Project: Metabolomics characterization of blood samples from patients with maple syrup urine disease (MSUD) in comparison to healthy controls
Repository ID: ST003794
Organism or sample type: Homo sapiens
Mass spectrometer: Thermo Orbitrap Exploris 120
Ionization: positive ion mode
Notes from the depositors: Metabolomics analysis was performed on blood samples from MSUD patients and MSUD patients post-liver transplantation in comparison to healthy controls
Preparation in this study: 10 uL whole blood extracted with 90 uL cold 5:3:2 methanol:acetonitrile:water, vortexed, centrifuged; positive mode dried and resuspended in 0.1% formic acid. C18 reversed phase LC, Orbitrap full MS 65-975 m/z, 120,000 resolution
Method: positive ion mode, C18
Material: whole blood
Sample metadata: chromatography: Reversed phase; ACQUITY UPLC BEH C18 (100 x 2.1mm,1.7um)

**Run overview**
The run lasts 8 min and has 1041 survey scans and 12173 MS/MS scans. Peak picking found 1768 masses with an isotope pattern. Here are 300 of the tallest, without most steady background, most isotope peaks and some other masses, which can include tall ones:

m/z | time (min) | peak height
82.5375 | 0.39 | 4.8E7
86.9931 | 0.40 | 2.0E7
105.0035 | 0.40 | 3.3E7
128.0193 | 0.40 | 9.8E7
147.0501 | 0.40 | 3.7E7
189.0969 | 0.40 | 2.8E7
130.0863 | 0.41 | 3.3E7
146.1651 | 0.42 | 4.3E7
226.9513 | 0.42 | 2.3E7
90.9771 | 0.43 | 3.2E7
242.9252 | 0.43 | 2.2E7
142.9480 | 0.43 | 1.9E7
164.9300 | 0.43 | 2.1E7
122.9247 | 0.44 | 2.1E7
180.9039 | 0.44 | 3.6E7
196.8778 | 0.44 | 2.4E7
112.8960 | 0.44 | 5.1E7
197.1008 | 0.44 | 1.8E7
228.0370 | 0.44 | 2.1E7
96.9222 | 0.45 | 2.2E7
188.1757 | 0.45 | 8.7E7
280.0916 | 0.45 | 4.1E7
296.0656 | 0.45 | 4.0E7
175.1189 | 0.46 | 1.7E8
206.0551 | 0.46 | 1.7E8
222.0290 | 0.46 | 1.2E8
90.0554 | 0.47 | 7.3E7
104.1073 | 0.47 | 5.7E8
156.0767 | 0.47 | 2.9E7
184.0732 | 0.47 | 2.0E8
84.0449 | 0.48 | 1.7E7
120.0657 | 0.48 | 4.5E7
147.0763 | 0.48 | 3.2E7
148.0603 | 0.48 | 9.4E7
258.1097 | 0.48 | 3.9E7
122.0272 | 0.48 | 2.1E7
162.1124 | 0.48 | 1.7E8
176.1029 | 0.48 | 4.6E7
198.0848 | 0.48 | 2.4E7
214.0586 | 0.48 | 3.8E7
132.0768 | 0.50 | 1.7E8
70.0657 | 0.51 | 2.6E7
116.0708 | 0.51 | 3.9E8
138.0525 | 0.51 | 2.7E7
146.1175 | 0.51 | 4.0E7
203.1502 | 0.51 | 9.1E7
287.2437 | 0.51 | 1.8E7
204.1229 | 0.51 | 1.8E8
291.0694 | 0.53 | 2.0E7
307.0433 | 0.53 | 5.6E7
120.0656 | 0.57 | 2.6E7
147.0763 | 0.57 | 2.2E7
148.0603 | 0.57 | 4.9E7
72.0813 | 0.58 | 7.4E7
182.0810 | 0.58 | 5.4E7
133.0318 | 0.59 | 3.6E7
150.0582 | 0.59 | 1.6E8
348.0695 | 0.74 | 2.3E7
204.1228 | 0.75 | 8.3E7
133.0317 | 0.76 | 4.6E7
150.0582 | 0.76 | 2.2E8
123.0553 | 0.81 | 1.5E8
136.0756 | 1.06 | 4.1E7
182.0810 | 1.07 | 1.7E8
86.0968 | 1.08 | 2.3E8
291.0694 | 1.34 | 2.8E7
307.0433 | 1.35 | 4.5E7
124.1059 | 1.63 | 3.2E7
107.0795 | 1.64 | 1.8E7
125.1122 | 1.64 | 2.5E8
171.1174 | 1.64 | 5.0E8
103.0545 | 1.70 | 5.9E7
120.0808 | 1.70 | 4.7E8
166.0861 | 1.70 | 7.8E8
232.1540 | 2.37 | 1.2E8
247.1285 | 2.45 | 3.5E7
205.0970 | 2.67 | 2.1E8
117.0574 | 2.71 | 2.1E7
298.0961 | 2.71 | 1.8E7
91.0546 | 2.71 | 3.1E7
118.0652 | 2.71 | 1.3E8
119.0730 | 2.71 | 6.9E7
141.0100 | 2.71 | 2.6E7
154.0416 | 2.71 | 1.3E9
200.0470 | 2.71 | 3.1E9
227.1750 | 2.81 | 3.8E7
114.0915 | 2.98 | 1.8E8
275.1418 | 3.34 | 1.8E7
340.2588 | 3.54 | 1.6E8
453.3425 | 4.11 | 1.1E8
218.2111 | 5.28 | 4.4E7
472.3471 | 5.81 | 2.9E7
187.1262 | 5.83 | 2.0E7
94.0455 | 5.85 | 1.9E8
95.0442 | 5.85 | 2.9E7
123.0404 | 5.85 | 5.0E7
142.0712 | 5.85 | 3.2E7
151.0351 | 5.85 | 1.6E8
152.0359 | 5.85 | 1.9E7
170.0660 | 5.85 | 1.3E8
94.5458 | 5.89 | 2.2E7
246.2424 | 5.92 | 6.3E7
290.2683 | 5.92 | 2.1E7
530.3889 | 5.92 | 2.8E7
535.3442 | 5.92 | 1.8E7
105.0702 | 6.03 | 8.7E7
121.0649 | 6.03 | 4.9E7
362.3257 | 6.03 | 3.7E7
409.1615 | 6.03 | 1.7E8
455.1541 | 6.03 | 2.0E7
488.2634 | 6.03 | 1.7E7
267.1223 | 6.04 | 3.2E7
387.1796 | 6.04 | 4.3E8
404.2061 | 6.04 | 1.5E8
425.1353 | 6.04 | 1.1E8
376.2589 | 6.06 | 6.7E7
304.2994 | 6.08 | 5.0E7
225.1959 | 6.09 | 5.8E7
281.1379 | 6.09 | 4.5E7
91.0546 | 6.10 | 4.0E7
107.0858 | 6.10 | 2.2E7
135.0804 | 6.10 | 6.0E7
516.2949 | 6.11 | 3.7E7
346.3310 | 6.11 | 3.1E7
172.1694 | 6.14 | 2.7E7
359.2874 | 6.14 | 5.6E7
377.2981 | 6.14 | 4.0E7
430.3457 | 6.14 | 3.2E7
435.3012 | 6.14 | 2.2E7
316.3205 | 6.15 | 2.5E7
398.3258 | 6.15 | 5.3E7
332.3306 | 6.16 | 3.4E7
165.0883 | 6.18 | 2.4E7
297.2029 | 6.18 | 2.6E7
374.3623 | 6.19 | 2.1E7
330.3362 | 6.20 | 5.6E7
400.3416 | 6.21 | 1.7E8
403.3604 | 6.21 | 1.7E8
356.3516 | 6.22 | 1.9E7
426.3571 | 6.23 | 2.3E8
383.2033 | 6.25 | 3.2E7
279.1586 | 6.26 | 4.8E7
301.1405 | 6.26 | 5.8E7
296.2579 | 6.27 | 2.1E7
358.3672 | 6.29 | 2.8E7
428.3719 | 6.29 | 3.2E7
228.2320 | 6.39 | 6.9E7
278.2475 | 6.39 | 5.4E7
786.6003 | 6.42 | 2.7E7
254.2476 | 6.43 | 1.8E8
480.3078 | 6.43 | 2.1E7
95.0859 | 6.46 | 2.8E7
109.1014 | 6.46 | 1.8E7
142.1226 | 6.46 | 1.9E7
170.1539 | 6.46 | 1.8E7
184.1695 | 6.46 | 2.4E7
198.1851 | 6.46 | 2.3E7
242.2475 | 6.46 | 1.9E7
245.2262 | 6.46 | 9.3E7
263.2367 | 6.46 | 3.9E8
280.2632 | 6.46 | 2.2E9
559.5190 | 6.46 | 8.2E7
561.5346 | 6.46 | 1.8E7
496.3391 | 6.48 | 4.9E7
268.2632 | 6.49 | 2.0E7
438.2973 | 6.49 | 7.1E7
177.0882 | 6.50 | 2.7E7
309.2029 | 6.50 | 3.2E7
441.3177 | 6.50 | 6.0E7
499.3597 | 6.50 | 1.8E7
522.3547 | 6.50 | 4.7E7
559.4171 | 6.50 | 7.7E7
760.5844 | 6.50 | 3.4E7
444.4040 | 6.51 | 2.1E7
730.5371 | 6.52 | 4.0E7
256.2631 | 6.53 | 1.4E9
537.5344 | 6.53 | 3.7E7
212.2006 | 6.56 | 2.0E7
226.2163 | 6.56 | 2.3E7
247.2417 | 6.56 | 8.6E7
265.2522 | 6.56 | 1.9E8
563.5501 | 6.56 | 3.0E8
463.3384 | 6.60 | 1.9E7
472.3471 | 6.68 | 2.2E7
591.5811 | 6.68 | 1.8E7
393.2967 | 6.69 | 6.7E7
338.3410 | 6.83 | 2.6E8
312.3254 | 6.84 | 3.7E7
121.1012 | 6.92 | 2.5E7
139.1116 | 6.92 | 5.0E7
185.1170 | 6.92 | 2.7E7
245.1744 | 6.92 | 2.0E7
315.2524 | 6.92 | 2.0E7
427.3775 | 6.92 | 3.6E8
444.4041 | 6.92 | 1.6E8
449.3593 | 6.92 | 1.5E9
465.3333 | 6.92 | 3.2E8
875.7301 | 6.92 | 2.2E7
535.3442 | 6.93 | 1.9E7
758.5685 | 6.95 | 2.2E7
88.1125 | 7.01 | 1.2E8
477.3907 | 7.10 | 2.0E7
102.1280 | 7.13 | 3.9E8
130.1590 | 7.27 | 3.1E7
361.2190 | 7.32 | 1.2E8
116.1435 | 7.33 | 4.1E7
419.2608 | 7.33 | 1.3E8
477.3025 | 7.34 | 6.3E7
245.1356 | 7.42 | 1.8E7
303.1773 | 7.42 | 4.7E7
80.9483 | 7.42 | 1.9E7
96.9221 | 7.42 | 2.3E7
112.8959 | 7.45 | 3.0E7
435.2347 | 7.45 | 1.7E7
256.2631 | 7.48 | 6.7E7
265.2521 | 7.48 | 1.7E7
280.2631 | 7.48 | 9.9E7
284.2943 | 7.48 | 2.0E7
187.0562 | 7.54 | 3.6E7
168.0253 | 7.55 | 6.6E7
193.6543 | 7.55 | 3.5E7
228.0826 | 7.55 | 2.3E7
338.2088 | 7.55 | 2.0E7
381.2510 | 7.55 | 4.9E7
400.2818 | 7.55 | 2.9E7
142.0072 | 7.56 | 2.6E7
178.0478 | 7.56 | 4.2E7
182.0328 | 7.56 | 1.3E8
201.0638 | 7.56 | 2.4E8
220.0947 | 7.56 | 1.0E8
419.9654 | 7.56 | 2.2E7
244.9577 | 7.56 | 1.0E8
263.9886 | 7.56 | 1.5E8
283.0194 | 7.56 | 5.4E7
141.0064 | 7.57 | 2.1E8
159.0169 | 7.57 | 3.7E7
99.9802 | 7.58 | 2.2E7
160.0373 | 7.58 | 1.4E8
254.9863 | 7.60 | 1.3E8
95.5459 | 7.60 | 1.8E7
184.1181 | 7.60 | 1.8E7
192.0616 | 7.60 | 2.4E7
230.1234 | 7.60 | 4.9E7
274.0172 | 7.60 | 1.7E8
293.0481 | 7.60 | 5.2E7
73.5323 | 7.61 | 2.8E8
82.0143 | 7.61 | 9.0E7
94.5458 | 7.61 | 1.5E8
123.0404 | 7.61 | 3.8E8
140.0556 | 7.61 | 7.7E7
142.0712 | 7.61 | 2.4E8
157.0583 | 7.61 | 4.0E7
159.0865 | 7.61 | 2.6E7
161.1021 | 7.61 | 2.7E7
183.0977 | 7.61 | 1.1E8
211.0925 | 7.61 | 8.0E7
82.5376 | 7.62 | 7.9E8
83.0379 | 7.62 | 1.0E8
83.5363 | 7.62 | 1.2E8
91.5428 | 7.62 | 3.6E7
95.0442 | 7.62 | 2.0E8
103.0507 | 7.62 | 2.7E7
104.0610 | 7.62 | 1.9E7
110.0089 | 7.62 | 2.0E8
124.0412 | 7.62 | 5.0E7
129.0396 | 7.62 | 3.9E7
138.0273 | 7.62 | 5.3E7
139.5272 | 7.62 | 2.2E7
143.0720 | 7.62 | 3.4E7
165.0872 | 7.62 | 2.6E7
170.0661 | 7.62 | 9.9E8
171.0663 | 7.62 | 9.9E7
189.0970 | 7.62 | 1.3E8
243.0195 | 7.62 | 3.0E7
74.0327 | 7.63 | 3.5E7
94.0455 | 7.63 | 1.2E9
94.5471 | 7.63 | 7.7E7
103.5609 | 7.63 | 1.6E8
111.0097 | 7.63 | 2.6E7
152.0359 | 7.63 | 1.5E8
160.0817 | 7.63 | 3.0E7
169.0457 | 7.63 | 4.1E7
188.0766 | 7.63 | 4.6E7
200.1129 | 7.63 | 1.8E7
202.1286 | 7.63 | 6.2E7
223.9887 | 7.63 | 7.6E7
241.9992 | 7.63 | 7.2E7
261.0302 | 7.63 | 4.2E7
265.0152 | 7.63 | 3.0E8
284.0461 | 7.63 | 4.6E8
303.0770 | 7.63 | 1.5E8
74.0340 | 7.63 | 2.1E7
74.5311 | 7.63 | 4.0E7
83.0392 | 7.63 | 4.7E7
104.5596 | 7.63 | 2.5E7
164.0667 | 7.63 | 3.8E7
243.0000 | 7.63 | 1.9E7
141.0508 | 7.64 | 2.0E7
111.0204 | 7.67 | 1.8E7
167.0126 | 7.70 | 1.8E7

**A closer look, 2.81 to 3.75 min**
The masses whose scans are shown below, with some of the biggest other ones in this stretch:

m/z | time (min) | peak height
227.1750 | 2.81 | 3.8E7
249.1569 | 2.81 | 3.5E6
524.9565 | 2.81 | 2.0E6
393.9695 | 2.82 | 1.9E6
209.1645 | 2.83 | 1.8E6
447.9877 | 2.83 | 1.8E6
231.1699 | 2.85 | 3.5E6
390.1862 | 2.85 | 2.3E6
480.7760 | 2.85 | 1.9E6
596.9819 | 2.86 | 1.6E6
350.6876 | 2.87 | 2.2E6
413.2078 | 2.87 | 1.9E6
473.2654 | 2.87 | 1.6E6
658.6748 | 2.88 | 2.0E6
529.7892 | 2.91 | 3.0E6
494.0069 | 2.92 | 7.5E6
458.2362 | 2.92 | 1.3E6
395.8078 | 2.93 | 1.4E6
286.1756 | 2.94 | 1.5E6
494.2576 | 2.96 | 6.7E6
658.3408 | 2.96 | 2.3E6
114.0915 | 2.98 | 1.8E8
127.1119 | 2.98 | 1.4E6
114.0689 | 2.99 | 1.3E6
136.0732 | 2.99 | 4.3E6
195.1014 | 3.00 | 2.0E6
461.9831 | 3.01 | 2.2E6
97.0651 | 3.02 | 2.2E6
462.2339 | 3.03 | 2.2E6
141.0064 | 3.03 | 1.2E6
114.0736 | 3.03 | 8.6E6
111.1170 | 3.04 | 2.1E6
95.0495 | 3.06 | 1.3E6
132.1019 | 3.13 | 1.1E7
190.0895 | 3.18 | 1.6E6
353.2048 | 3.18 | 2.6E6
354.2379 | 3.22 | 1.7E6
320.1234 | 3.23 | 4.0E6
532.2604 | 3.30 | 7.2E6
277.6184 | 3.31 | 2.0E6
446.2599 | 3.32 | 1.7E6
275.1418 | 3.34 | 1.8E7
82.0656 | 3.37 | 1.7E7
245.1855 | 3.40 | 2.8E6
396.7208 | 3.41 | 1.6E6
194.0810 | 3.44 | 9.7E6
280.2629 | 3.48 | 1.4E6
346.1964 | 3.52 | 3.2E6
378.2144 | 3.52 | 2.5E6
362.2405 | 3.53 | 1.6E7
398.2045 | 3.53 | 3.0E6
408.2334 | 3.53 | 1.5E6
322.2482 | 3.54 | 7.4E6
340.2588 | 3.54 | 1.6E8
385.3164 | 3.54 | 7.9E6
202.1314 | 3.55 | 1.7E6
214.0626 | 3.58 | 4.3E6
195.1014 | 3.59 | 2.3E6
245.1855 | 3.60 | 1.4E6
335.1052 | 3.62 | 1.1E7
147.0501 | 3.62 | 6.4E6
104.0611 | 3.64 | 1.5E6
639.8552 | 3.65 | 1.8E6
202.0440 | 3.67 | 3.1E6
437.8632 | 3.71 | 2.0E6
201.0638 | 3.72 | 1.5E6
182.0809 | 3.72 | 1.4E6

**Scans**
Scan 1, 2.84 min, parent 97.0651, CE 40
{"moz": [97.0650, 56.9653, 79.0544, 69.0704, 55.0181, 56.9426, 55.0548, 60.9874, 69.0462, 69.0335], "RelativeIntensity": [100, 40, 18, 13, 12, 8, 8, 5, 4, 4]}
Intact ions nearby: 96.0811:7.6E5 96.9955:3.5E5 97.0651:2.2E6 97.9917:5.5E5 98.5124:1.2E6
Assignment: Best ion formula, uncertain: C6H9O+.

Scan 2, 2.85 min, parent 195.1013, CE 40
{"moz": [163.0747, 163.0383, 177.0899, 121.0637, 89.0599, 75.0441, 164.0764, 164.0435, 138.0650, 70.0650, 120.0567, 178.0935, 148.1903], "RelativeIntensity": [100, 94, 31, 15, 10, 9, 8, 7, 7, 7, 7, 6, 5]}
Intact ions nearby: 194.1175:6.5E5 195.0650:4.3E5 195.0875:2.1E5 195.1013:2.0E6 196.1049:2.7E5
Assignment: Best ion formula, uncertain: C11H15O3+. The call may need more than this one scan.

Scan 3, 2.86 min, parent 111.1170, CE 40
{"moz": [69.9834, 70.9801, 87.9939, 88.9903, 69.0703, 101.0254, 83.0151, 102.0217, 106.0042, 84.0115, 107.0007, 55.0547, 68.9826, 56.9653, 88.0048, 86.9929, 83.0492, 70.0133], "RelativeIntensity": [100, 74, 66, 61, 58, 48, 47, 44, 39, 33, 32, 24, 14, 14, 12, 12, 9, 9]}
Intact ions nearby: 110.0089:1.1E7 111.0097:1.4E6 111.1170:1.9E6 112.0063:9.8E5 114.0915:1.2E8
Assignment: Losses from the precursor: C3H6 to 69.0703. Small ions: 69.0703 C5H9+, 55.0547 C4H7+. The spectrum may be mixed.

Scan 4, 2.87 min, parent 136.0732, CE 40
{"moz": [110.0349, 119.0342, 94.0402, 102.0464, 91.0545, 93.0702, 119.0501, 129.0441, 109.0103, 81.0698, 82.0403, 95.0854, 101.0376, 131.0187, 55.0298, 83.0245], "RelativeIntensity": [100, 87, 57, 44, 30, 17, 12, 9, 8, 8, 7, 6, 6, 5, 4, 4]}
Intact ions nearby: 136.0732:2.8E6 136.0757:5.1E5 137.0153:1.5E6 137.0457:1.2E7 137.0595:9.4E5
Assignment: Small ions: 94.0402 C4H4N3+, 82.0403 C3H4N3+, 81.0698 C6H9+.

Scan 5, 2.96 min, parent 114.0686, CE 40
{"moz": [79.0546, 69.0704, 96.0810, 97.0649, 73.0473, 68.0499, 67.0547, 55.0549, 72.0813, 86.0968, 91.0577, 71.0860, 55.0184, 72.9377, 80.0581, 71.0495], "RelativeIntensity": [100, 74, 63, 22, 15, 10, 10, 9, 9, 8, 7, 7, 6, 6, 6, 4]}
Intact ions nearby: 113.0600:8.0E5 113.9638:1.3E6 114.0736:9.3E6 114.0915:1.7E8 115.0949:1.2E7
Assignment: Small ions: 97.0649 C6H9O+, 69.0704 C5H9+, 68.0499 C4H6N+, 67.0547 C5H7+, 55.0549 C4H7+, 55.0184 C3H3O+. The spectrum may be mixed.

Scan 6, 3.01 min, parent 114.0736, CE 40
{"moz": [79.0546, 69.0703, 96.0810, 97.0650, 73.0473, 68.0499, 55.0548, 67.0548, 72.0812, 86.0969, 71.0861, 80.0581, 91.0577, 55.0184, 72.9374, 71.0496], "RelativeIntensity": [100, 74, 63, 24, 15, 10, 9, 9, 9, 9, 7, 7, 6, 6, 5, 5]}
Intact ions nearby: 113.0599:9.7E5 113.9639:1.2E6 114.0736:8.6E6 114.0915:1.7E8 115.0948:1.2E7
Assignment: Unassigned. The spectrum may be mixed.

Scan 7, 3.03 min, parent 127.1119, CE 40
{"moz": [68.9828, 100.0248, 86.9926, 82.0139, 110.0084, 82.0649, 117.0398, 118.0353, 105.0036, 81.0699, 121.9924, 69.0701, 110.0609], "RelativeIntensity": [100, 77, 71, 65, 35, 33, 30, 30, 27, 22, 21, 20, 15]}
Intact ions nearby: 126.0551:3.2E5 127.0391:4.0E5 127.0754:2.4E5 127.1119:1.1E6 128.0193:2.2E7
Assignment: Losses from the precursor: C2H6O to 81.0699. Small ions: 82.0649 C5H8N+, 81.0699 C6H9+, 69.0701 C5H9+.

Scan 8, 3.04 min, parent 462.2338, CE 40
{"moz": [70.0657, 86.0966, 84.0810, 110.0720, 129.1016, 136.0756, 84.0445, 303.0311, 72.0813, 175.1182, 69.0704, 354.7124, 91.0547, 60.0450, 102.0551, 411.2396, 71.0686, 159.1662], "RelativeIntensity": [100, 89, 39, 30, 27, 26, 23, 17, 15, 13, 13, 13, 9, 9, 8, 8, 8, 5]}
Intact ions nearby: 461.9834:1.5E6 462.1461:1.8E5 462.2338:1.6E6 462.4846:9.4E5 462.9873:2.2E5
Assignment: Best ion formula, uncertain: C22H32N5O6+. The call may need more than this one scan. Estimated probability 0.81. The spectrum may be mixed.
Fragment ions: 60.0450 C2H6NO+ | 69.0704 C5H9+ | 70.0657 C4H8N+ | 72.0813 C4H10N+ | 84.0445 C4H6NO+ | 84.0810 C5H10N+ | 86.0966 C5H12N+ | 91.0547 C7H7+ | 102.0551 C4H8NO2+ | 110.0720 C5H8N3+ | 129.1016 C6H13N2O+ | 136.0756 C8H10NO+ | 175.1182 C6H15N4O2+

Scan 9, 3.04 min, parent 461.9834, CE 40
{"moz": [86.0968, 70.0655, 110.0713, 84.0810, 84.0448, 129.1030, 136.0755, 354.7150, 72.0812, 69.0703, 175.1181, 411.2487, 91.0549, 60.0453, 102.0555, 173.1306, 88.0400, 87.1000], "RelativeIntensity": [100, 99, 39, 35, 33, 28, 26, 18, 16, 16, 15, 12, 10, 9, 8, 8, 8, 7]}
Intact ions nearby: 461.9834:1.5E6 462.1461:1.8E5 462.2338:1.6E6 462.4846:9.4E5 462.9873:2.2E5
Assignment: Small ions: 136.0755 C8H10NO+, 110.0713 C5H8N3+, 102.0555 C4H8NO2+, 91.0549 C7H7+, 88.0400 C3H6NO2+, 86.0968 C5H12N+, 84.0810 C5H10N+, 84.0448 C4H6NO+, 72.0812 C4H10N+, 70.0655 C4H8N+, 69.0703 C5H9+. The spectrum may be mixed.

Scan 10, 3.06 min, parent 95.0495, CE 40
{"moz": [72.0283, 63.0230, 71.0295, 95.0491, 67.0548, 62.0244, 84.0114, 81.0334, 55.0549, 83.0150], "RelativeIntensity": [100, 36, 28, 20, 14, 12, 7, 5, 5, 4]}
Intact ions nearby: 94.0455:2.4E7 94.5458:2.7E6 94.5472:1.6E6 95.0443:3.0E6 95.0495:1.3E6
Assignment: Losses from the precursor: CH4O to 63.0230. Small ions: 67.0548 C5H7+, 63.0230 C5H3+. The spectrum may be mixed.

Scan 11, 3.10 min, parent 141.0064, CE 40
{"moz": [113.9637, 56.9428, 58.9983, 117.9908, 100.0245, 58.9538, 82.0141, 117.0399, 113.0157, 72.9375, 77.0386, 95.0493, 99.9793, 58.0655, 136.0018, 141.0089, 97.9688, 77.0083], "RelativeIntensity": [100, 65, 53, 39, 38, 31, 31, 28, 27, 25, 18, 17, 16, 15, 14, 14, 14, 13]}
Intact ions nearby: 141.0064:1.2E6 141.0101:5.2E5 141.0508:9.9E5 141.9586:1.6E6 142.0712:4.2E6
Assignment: Probably not a sample metabolite as such: magnesium adduct ion, MgC4H6N2Cl+. A better scan would help confirm this. Estimated probability 0.72. The spectrum may be mixed.

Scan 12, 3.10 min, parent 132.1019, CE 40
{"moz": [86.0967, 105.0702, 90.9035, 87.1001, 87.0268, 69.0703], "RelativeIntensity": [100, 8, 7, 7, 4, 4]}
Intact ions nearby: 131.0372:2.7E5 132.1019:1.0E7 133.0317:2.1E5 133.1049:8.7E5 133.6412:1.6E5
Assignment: Tentatively Leucine, CC(C)CC(N)C(=O)O or a related isomer (C6H13NO2, [M+H]+). Estimated probability 0.56. Class: Carboxylic acids and derivatives. A better scan would help confirm this.
Fragment ions: 69.0703 C5H9+ | 86.0967 C5H12N+

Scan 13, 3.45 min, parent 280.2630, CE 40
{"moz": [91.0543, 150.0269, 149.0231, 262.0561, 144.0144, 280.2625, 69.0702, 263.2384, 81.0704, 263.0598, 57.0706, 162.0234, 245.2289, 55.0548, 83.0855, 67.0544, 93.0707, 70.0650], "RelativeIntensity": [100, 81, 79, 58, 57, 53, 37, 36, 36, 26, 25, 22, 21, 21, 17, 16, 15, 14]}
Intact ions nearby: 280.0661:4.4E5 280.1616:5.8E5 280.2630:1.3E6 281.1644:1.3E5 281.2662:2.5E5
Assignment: Best ion formula, uncertain: C18H34NO+.

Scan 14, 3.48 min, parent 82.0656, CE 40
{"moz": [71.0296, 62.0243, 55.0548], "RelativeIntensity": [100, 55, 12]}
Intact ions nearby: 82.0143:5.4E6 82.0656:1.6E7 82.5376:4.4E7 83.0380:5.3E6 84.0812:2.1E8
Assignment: Small ions: 55.0548 C4H7+. The spectrum may be mixed.

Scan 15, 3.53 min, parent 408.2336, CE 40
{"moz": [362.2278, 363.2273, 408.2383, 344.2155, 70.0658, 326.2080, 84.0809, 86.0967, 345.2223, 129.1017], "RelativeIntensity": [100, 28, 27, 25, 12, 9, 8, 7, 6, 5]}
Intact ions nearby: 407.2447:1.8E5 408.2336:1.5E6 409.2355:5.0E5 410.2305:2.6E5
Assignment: Small ions: 86.0967 C5H12N+, 84.0809 C5H10N+, 70.0658 C4H8N+. Candidate ion formulas, none certain: C17H34N3O8+, score 0.21.

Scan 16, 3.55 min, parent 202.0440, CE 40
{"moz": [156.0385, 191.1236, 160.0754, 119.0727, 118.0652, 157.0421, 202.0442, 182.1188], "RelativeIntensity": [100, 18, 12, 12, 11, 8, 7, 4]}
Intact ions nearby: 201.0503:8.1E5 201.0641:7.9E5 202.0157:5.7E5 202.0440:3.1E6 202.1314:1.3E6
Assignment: Composition C9H11ClNO2+; not identified further. The selected precursor is its M+2 isotope peak.

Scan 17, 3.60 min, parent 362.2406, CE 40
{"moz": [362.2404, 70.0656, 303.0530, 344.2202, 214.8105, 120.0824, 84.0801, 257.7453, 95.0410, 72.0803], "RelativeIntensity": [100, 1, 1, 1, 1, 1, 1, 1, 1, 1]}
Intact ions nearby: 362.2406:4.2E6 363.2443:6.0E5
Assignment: Composition C18H33N3NaO3+; not identified further. This ion alone may not settle the call.

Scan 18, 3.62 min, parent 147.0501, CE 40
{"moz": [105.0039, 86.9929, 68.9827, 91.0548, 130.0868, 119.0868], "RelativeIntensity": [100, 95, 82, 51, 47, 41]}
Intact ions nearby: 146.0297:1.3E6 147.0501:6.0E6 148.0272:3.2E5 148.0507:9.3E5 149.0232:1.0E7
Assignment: Probably not a sample metabolite as such: magnesium adduct ion, MgC4H11O4+. Estimated probability 0.61.

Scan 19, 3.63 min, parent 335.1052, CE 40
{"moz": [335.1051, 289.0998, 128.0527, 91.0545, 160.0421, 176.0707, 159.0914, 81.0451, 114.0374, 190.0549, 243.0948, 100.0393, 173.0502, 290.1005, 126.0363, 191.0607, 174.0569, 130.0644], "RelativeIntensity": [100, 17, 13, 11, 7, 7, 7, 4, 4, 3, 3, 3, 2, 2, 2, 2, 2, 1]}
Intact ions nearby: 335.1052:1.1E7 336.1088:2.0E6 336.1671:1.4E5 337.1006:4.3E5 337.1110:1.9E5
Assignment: Composition C16H19N2O4S+; not identified further. Estimated probability 1.00.
Fragment ions: 81.0451 C4H5N2+ | 91.0545 C7H7+ | 100.0393 C4H6NO2+ | 114.0374 C5H8NS+ | 128.0527 C6H10NS+ | 130.0644 C9H8N+ | 159.0914 C10H11N2+ | 160.0421 C6H10NO2S+ | 176.0707 C10H10NO2+ | 191.0607 C13H7N2+ | 243.0948 C14H15N2S+ | 335.1051 C16H19N2O4S+ (precursor)

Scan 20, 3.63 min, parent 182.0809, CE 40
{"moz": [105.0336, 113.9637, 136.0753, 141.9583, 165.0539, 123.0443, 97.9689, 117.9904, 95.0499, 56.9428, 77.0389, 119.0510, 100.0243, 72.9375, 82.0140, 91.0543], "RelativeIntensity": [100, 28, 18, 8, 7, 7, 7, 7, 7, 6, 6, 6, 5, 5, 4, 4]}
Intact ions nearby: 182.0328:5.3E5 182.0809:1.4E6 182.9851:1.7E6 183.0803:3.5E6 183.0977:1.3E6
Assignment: C9H12NO3+; most likely C9H11NO3 as [M+H]+. No structure assigned. Estimated probability 0.83.
Fragment ions: 77.0389 C6H5+ | 91.0543 C7H7+ | 95.0499 C6H7O+ | 105.0336 C7H5O+ | 123.0443 C7H7O2+ | 136.0753 C8H10NO+ | 165.0539 C9H9O3+

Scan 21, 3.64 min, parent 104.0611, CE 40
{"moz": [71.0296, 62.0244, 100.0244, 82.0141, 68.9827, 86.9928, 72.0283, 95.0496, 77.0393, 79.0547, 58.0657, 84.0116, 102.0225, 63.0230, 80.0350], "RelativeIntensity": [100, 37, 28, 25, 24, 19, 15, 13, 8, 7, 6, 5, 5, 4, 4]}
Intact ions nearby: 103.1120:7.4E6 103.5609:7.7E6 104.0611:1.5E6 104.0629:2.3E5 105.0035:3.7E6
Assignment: Not annotated. The spectrum may be mixed.

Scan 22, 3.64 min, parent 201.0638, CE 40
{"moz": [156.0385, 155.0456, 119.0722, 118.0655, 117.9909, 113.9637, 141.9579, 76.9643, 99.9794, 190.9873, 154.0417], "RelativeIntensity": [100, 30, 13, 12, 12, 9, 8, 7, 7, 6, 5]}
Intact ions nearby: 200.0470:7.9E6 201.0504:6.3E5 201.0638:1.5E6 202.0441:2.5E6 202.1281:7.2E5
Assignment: Small ions: 155.0456 C6H7N2O3+, 118.0655 C8H8N+.

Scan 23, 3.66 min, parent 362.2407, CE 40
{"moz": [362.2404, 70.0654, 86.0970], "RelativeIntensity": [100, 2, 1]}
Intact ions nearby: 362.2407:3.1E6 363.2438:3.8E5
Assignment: [M+Na]+ of C18H33N3O3, probably O=C1CCCCCNC(=O)CCCCCNC(=O)CCCCCN1. Estimated probability 0.70. Class: Lactams. This ion alone may not settle the call.
Fragment ions: 70.0654 C4H8N+ | 86.0970 C5H12N+ | 362.2404 C18H33N3NaO3+ (precursor)

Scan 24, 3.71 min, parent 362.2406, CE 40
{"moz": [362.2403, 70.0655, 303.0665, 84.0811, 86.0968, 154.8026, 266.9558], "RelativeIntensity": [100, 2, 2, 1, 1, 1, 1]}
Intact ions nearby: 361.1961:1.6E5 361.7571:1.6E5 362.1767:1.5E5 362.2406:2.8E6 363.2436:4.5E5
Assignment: [M+Na]+ of C18H33N3O3, probably O=C1CCCCCNC(=O)CCCCCNC(=O)CCCCCN1. This ion alone may not settle the call. Estimated probability 0.70.
Fragment ions: 70.0655 C4H8N+ | 84.0811 C5H10N+ | 86.0968 C5H12N+ | 362.2403 C18H33N3NaO3+ (precursor)

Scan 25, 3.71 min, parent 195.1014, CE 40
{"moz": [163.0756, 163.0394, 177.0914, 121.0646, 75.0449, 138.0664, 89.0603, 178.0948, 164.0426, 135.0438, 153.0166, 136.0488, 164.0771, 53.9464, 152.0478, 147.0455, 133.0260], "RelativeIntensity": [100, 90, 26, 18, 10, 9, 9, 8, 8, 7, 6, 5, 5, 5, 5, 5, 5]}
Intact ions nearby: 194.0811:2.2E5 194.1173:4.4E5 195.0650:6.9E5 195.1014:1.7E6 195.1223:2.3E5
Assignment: C11H15O3+; most likely C11H14O3 as [M+H]+. No structure assigned. Estimated probability 0.86.
Structure candidates for C11H14O3 [M+H]+, most likely first: 3,3-dimethoxy-1-phenylpropan-1-one, COC(CC(=O)c1ccccc1)OC 0.11 | 1-[3-(dimethoxymethyl)phenyl]ethanone, COC(OC)c1cccc(C(C)=O)c1 0.05 | 1-[4-(dimethoxymethyl)phenyl]ethanone, COC(OC)c1ccc(C(C)=O)cc1 0.03 | not listed 0.81
Fragment ions: 75.0449 C3H7O2+ | 121.0646 C8H9O+ | 135.0438 C8H7O2+ | 163.0756 C10H11O2+ | 177.0914 C11H13O2+

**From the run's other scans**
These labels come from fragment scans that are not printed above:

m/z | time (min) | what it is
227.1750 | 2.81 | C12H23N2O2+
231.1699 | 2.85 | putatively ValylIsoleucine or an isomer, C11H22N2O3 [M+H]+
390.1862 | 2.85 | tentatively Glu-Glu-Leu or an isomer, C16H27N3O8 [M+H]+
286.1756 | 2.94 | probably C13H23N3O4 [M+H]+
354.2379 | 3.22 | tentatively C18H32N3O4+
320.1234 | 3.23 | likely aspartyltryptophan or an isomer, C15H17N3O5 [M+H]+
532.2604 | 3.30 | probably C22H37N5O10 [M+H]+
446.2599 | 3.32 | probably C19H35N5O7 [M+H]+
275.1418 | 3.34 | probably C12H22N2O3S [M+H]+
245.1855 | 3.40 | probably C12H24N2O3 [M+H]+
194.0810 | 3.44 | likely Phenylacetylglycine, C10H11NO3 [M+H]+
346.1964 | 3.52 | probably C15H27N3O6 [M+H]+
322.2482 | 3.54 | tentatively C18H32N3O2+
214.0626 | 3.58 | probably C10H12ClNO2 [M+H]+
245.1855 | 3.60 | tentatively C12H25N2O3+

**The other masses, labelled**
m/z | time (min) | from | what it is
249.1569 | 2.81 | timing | probably [M+Na]+ of the molecule that gives 227.1750 (C12H22N2O2)
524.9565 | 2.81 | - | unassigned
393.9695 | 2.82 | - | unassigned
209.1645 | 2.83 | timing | probably [M+H-H2O]+ of the molecule that gives 227.1750 (C12H22N2O2)
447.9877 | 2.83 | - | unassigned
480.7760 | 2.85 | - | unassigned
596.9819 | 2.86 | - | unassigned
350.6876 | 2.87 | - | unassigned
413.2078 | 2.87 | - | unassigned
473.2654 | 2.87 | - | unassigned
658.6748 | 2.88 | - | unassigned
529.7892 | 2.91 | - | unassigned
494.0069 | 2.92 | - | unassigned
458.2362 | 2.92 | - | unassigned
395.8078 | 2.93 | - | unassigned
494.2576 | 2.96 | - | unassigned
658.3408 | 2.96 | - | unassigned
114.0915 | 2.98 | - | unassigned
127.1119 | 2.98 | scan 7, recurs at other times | unassigned (perhaps background, or a peak's tail)
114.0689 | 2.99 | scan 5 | unassigned
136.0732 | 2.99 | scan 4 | unassigned
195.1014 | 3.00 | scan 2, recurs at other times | tentatively C11H15O3+ (perhaps background, or a peak's tail)
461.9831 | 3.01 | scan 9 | unassigned
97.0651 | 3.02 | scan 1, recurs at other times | tentatively C6H9O+ (perhaps background, or a peak's tail)
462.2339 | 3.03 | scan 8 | tentatively C22H32N5O6+ (the spectrum may be mixed)
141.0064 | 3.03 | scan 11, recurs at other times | probably a magnesium adduct ion (perhaps background, or a peak's tail)
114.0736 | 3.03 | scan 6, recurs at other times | unassigned (perhaps background, or a peak's tail)
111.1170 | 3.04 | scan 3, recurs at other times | unassigned (perhaps background, or a peak's tail)
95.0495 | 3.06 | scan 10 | unassigned
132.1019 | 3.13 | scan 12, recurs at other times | tentatively Leucine or an isomer, C6H13NO2 [M+H]+ (perhaps background, or a peak's tail)
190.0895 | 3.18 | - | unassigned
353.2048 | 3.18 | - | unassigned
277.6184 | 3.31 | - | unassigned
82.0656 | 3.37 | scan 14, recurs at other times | unassigned (perhaps background, or a peak's tail)
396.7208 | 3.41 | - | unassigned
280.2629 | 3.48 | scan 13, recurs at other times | tentatively C18H34NO+ (perhaps background, or a peak's tail)
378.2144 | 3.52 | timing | probably [M+K]+ of the molecule that gives 362.2405 (likely O=C1CCCCCNC(=O)CCCCCNC(=O)CCCCCN1), usually a lab contaminant
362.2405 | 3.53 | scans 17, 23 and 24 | likely O=C1CCCCCNC(=O)CCCCCNC(=O)CCCCCN1, C18H33N3O3 [M+Na]+, usually a lab contaminant
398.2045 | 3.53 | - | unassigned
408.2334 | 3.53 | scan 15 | unassigned
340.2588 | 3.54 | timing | probably [M+H]+ of the molecule that gives 362.2405 (likely O=C1CCCCCNC(=O)CCCCCNC(=O)CCCCCN1), usually a lab contaminant
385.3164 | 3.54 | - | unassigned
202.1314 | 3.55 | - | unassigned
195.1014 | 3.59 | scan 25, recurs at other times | probably C11H14O3 [M+H]+ (perhaps background, or a peak's tail)
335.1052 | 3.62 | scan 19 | C16H19N2O4S+
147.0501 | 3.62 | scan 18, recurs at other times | probably a magnesium adduct ion (perhaps background, or a peak's tail)
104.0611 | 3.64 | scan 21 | unassigned
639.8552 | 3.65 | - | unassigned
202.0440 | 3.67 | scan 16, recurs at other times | perhaps an isotope peak of C9H11ClNO2+ (perhaps background, or a peak's tail)
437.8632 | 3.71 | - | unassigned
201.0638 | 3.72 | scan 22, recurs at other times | unassigned (perhaps background, or a peak's tail)
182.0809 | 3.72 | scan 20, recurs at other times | probably C9H11NO3 [M+H]+ (perhaps background, or a peak's tail)

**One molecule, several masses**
- At 2.81 min, 3 masses probably come from one molecule, C12H22N2O2: 227.1750 [M+H]+, 249.1569 [M+Na]+ and 209.1645 [M+H-H2O]+.
- At 3.53 min, 3 masses probably come from one molecule, likely O=C1CCCCCNC(=O)CCCCCNC(=O)CCCCCN1 (C18H33N3O3), usually a lab contaminant: 362.2405 [M+Na]+, 340.2588 [M+H]+ and 378.2144 [M+K]+.